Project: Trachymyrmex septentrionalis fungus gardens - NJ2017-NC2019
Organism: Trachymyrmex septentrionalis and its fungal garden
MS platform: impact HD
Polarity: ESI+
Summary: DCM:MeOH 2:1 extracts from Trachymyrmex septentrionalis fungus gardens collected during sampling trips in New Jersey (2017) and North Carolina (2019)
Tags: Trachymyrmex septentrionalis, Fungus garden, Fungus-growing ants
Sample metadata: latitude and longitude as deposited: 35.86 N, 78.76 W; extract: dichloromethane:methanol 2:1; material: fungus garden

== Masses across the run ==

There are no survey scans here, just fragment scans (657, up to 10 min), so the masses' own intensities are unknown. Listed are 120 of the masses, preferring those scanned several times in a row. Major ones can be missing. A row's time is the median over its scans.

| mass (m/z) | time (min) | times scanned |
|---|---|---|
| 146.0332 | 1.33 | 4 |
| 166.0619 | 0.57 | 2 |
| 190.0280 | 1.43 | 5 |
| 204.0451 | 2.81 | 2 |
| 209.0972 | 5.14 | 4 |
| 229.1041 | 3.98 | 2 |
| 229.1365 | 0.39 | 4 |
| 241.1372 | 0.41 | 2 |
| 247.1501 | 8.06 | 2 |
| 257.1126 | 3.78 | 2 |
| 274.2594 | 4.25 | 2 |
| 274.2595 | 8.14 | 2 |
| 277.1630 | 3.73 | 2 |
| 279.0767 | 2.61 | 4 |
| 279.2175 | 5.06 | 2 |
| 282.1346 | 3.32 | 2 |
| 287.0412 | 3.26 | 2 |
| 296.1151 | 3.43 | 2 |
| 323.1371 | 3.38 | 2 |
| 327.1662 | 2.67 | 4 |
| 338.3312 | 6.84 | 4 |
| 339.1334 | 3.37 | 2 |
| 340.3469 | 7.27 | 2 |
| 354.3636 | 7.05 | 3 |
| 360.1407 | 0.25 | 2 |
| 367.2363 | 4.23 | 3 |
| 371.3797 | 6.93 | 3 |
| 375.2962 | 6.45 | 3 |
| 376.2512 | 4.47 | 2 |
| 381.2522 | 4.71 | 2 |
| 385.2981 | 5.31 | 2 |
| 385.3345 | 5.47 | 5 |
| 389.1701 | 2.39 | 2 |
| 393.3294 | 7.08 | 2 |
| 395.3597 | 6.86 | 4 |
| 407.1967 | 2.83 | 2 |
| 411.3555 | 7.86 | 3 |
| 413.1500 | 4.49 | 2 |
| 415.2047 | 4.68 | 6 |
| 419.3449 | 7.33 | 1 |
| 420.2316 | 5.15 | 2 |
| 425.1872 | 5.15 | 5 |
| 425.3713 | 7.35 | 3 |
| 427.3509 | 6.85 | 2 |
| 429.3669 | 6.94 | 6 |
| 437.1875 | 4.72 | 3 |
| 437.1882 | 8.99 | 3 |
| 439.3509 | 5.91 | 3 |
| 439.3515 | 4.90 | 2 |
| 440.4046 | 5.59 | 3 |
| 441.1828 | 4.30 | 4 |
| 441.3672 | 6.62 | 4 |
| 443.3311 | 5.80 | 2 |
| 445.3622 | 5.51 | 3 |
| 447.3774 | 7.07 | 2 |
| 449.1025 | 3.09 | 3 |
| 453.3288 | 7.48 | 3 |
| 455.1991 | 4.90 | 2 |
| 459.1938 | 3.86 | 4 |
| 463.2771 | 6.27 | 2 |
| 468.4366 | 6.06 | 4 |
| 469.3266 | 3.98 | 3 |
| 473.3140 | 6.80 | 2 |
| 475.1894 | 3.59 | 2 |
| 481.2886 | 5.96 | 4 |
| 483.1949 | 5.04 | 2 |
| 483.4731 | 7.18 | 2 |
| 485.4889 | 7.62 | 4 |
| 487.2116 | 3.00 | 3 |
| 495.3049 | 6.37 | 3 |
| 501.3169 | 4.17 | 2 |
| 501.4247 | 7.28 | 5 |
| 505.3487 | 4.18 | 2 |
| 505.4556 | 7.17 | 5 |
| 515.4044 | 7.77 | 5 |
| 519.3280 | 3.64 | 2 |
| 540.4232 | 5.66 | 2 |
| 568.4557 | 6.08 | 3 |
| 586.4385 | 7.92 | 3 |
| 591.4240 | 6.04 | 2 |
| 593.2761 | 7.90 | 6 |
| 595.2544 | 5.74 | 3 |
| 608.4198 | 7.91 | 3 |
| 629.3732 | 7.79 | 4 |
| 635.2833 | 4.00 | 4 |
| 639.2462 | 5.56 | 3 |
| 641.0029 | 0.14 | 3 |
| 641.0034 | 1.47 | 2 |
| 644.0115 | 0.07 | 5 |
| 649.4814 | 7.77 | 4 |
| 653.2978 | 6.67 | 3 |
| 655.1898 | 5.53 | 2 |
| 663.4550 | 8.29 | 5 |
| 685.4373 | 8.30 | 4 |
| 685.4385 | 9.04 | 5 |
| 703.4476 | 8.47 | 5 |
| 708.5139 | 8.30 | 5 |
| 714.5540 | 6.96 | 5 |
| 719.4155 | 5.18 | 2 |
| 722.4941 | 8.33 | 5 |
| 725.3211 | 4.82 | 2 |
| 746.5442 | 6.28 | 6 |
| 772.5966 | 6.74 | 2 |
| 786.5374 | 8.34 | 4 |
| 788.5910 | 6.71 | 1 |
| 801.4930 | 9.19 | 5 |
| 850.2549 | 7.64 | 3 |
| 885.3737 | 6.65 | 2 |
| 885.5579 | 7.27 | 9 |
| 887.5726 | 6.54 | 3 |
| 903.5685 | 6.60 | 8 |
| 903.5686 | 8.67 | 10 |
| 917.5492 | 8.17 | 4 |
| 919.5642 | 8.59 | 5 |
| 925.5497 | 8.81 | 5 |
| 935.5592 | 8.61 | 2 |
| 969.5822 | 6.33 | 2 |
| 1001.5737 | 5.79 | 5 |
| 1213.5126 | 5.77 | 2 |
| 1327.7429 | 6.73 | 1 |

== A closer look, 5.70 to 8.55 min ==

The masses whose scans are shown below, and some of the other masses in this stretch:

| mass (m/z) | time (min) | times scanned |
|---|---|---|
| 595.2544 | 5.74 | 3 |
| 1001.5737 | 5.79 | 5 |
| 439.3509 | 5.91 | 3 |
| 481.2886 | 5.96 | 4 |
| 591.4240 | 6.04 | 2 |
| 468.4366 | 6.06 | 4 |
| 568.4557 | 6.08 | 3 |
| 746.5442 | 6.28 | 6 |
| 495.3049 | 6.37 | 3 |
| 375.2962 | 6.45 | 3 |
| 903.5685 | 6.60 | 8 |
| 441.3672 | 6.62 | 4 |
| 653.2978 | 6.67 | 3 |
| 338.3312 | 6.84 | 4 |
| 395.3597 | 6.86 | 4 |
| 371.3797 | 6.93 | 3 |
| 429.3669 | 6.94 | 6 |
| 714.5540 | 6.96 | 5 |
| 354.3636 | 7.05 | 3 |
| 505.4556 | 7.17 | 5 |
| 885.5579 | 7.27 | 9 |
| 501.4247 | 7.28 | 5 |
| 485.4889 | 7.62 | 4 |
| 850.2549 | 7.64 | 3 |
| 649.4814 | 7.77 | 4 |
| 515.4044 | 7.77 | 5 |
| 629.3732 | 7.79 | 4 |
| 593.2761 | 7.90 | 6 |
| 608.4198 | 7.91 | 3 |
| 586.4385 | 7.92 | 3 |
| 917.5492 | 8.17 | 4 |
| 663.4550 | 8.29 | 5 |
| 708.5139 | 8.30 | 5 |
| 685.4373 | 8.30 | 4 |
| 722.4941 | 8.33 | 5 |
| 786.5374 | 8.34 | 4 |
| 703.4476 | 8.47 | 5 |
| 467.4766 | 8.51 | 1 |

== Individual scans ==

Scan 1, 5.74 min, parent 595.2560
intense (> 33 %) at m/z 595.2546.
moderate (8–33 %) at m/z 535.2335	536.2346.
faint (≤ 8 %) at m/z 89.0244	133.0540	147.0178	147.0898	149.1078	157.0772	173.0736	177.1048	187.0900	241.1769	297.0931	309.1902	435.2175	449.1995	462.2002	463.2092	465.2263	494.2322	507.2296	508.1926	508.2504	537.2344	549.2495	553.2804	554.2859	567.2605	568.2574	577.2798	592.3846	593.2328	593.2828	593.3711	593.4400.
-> Ion C34H35N4O6+, likely [M+H]+ of C34H34N4O6; structure open. A better scan would help confirm this. (p = 0.76).
Annotated peaks:
- 595.2546 precursor
- 567.2605 C33H35N4O5+
- 549.2495 C33H33N4O4+
- 535.2335 C32H31N4O4+
- 494.2322 C32H32NO4+

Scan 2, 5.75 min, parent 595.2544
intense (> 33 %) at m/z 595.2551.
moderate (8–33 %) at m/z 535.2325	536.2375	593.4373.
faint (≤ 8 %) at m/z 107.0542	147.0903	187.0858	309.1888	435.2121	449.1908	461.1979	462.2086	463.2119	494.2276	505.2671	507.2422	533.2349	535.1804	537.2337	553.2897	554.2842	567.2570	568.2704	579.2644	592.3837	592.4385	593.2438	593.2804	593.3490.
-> Tentative composition C34H35N4O6+. A better scan would help confirm this.

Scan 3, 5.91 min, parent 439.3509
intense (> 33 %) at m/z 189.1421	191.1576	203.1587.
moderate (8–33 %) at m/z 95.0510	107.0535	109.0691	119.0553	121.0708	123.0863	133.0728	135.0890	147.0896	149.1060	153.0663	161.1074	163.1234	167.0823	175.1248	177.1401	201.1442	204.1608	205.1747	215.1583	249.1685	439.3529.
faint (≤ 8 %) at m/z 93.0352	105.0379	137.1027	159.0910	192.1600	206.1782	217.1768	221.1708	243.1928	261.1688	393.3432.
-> By mass alone: 163.1234 C10H15N2+, 161.1074 C10H13N2+, 153.0663 C7H9N2O2+.

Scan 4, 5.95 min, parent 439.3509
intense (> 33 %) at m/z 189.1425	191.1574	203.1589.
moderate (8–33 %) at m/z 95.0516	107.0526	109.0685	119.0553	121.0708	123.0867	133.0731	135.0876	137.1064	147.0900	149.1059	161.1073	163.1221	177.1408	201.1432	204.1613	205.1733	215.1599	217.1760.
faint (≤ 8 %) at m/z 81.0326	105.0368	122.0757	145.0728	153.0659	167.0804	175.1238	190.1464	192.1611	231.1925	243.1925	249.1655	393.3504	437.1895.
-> By mass alone: 161.1073 C10H13N2+, 153.0659 C7H9N2O2+.

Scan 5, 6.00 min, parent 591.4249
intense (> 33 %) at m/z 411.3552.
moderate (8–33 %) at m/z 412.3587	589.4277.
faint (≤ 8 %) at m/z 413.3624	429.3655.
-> Tentative composition C35H59O7+. A better scan would help confirm this. Some main peaks are unassigned, so the spectrum may be mixed.

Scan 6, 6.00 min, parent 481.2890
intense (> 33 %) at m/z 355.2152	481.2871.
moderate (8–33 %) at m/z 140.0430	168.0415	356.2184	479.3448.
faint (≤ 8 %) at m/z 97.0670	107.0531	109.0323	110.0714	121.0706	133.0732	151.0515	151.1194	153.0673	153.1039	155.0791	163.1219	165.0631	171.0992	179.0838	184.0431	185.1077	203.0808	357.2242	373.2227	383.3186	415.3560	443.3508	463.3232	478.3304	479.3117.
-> Tentative formulas, best first: C23H42N2NaO7+ 0.10.

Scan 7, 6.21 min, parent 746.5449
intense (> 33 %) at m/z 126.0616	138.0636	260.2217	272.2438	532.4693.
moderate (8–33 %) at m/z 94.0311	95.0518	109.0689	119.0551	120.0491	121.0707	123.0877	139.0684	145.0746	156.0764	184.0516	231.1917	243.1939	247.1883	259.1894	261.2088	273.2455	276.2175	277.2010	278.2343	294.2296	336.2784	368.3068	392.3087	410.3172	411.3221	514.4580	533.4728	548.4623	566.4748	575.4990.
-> By mass alone: 156.0764 C6H10N3O2+.

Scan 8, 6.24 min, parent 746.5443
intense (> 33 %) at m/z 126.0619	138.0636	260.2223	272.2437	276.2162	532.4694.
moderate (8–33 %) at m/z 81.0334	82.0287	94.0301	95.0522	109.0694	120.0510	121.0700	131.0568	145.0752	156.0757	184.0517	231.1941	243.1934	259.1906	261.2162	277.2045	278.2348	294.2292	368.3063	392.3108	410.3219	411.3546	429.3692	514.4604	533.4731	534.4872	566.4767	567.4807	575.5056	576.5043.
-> By mass alone: 82.0287 C4H4NO+, 81.0334 C5H5O+.

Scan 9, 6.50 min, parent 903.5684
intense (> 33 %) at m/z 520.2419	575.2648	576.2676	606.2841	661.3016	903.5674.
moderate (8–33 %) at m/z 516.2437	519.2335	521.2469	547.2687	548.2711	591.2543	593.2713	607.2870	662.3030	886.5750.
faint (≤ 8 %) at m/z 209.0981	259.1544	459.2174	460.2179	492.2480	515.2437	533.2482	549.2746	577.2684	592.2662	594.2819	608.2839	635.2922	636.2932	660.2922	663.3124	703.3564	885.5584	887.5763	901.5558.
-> Tentative composition C55H75N4O7+. This spectrum alone may not be enough to confirm it. (p = 0.56).
Annotated peaks:
- 903.5674 precursor
- 661.3016 C39H41N4O6+
- 606.2841 C38H40NO6+
- 575.2648 C35H35N4O4+
- 492.2480 C28H34N3O5+

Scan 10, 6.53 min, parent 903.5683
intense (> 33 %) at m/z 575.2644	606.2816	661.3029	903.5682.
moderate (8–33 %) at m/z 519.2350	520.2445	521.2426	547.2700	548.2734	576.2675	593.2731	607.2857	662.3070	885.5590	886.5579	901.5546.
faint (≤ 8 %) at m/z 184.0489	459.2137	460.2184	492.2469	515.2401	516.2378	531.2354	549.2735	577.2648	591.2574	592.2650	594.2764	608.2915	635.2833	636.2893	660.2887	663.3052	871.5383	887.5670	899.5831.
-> Tentative composition C55H75N4O7+. This spectrum alone may not be enough to confirm it. (p = 0.59).
Annotated peaks:
- 903.5682 precursor
- 886.5579 C55H74N4O6+•
- 871.5383 C54H71N4O6+
- 661.3029 C39H41N4O6+
- 577.2648 C31H37N4O7+
- 575.2644 C35H35N4O4+
- 521.2426 C33H33N2O4+
- 520.2445 C29H34N3O6+
- 519.2350 C29H33N3O6+•
- 516.2378 C31H34NO6+
- 459.2137 C24H31N2O7+

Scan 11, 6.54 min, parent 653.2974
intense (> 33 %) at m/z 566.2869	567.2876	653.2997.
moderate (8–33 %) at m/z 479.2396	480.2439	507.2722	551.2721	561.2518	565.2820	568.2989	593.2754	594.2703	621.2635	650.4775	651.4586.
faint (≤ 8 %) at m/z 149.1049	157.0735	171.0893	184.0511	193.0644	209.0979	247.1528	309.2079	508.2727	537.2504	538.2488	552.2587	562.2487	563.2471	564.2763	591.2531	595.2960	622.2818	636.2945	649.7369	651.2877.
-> Ion C37H41N4O7+, likely [M+H]+ of C37H40N4O7; structure open.

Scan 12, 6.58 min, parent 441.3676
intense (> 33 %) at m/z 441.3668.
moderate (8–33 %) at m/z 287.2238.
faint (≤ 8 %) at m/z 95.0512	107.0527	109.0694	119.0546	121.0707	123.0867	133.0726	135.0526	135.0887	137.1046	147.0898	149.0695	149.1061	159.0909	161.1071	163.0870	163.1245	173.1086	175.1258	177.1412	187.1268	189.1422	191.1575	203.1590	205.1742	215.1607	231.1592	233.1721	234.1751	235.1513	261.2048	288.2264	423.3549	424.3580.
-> By mass alone: 161.1071 C10H13N2+.

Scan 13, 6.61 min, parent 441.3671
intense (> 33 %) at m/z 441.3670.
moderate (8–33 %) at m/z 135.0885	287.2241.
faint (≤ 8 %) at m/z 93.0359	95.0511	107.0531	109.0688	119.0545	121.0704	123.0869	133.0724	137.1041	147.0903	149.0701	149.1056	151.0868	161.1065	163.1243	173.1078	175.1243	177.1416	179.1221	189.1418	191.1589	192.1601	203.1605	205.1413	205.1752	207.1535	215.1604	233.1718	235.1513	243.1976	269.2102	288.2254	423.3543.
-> By mass alone: 173.1078 C11H13N2+, 151.0868 C8H11N2O+.

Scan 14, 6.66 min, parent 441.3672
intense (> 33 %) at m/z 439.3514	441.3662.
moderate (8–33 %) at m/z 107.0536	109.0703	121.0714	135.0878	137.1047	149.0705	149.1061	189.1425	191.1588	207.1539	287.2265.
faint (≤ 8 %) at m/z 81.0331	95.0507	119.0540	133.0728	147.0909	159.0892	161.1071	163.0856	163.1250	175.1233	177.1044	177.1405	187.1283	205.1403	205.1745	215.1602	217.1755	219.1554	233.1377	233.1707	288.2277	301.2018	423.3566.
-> By mass alone: 161.1071 C10H13N2+, 149.0705 C8H9N2O+.

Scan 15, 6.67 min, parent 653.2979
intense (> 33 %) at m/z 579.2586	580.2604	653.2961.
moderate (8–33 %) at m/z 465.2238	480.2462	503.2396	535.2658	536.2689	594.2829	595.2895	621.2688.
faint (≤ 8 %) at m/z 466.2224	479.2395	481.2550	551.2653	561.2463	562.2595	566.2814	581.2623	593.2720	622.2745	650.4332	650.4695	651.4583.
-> Ion C37H41N4O7+, likely [M+H]+ of C37H40N4O7; structure open. (p = 0.78).
Candidates for C37H40N4O7 [M+H]+, with the chance of each:
- C=Cc1c2[nH]c(c1C)C=C1N=C(C(=C(O)C(=O)OC)C3=NC(=CC4=NC(=C2)C(C)=C4CC)C(C)=C3C(=O)OC)C(CCC(=O)OC)C1C, p=13%
- not listed, p=87%
Annotated peaks:
- 653.2961 precursor
- 594.2829 C35H38N4O5+•
- 579.2586 C34H35N4O5+

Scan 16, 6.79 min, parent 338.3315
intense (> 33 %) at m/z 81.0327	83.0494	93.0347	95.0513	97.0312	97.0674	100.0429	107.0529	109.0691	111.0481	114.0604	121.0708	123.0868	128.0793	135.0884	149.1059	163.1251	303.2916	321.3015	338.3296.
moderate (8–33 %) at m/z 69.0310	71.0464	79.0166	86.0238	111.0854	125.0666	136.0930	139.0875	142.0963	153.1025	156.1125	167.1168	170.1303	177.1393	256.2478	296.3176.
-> By mass alone: 86.0238 C3H4NO2+, 83.0494 C5H7O+.

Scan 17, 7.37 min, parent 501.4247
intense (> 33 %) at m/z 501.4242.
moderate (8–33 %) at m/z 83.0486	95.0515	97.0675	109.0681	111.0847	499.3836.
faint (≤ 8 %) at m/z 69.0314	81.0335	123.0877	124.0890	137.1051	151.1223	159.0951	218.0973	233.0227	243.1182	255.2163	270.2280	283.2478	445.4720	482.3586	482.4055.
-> By mass alone: 83.0486 C5H7O+, 81.0335 C5H5O+.

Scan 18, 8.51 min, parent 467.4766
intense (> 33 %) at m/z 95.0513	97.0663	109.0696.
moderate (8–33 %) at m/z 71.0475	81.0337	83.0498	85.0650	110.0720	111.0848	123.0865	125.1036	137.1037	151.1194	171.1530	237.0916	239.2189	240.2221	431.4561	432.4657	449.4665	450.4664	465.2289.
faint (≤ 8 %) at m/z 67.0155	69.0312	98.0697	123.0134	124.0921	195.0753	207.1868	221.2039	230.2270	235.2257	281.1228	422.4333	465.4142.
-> By mass alone: 85.0650 C5H9O+, 81.0337 C5H5O+.

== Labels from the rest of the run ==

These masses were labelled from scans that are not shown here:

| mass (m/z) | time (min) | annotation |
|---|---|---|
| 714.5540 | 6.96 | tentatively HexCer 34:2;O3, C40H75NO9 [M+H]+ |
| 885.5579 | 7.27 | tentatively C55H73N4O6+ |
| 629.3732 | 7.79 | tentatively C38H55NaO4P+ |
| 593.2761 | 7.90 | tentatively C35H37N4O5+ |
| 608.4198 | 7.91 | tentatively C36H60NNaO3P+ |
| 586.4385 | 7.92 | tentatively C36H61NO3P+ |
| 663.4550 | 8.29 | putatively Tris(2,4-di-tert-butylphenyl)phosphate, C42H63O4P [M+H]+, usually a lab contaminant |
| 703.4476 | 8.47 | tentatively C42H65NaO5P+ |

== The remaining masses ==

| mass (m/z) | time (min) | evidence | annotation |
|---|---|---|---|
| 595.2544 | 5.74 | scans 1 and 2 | probably C34H34N4O6 [M+H]+ |
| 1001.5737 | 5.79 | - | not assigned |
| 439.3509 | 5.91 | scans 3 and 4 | not assigned |
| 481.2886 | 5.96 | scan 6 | not assigned |
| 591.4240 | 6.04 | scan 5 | tentatively C35H59O7+ (the spectrum may be mixed) |
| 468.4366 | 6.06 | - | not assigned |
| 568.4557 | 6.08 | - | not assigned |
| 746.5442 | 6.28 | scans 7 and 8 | not assigned |
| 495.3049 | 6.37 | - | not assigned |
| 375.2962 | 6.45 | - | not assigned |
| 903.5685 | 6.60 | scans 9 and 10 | tentatively C55H75N4O7+ |
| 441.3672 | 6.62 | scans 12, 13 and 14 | not assigned |
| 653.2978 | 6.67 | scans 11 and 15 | probably C37H40N4O7 [M+H]+ |
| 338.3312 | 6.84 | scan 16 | not assigned |
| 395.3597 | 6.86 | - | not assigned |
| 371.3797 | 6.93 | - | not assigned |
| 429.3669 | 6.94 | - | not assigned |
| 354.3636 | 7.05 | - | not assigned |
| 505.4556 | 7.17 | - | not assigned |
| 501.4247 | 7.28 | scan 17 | not assigned |
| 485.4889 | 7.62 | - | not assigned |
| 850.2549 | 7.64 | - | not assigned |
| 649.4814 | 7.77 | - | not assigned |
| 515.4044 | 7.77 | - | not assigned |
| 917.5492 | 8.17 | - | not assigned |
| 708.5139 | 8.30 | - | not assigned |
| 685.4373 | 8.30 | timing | probably [M+Na]+ of the molecule that gives 663.4550 (putatively Tris(2,4-di-tert-butylphenyl)phosphate), usually a lab contaminant |
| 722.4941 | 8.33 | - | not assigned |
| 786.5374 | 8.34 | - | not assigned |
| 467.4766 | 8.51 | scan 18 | not assigned |

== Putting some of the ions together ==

- At 8.29 min, 2 masses probably come from one molecule, putatively Tris(2,4-di-tert-butylphenyl)phosphate (C42H63O4P), usually a lab contaminant: 663.4550 [M+H]+ and 685.4373 [M+Na]+.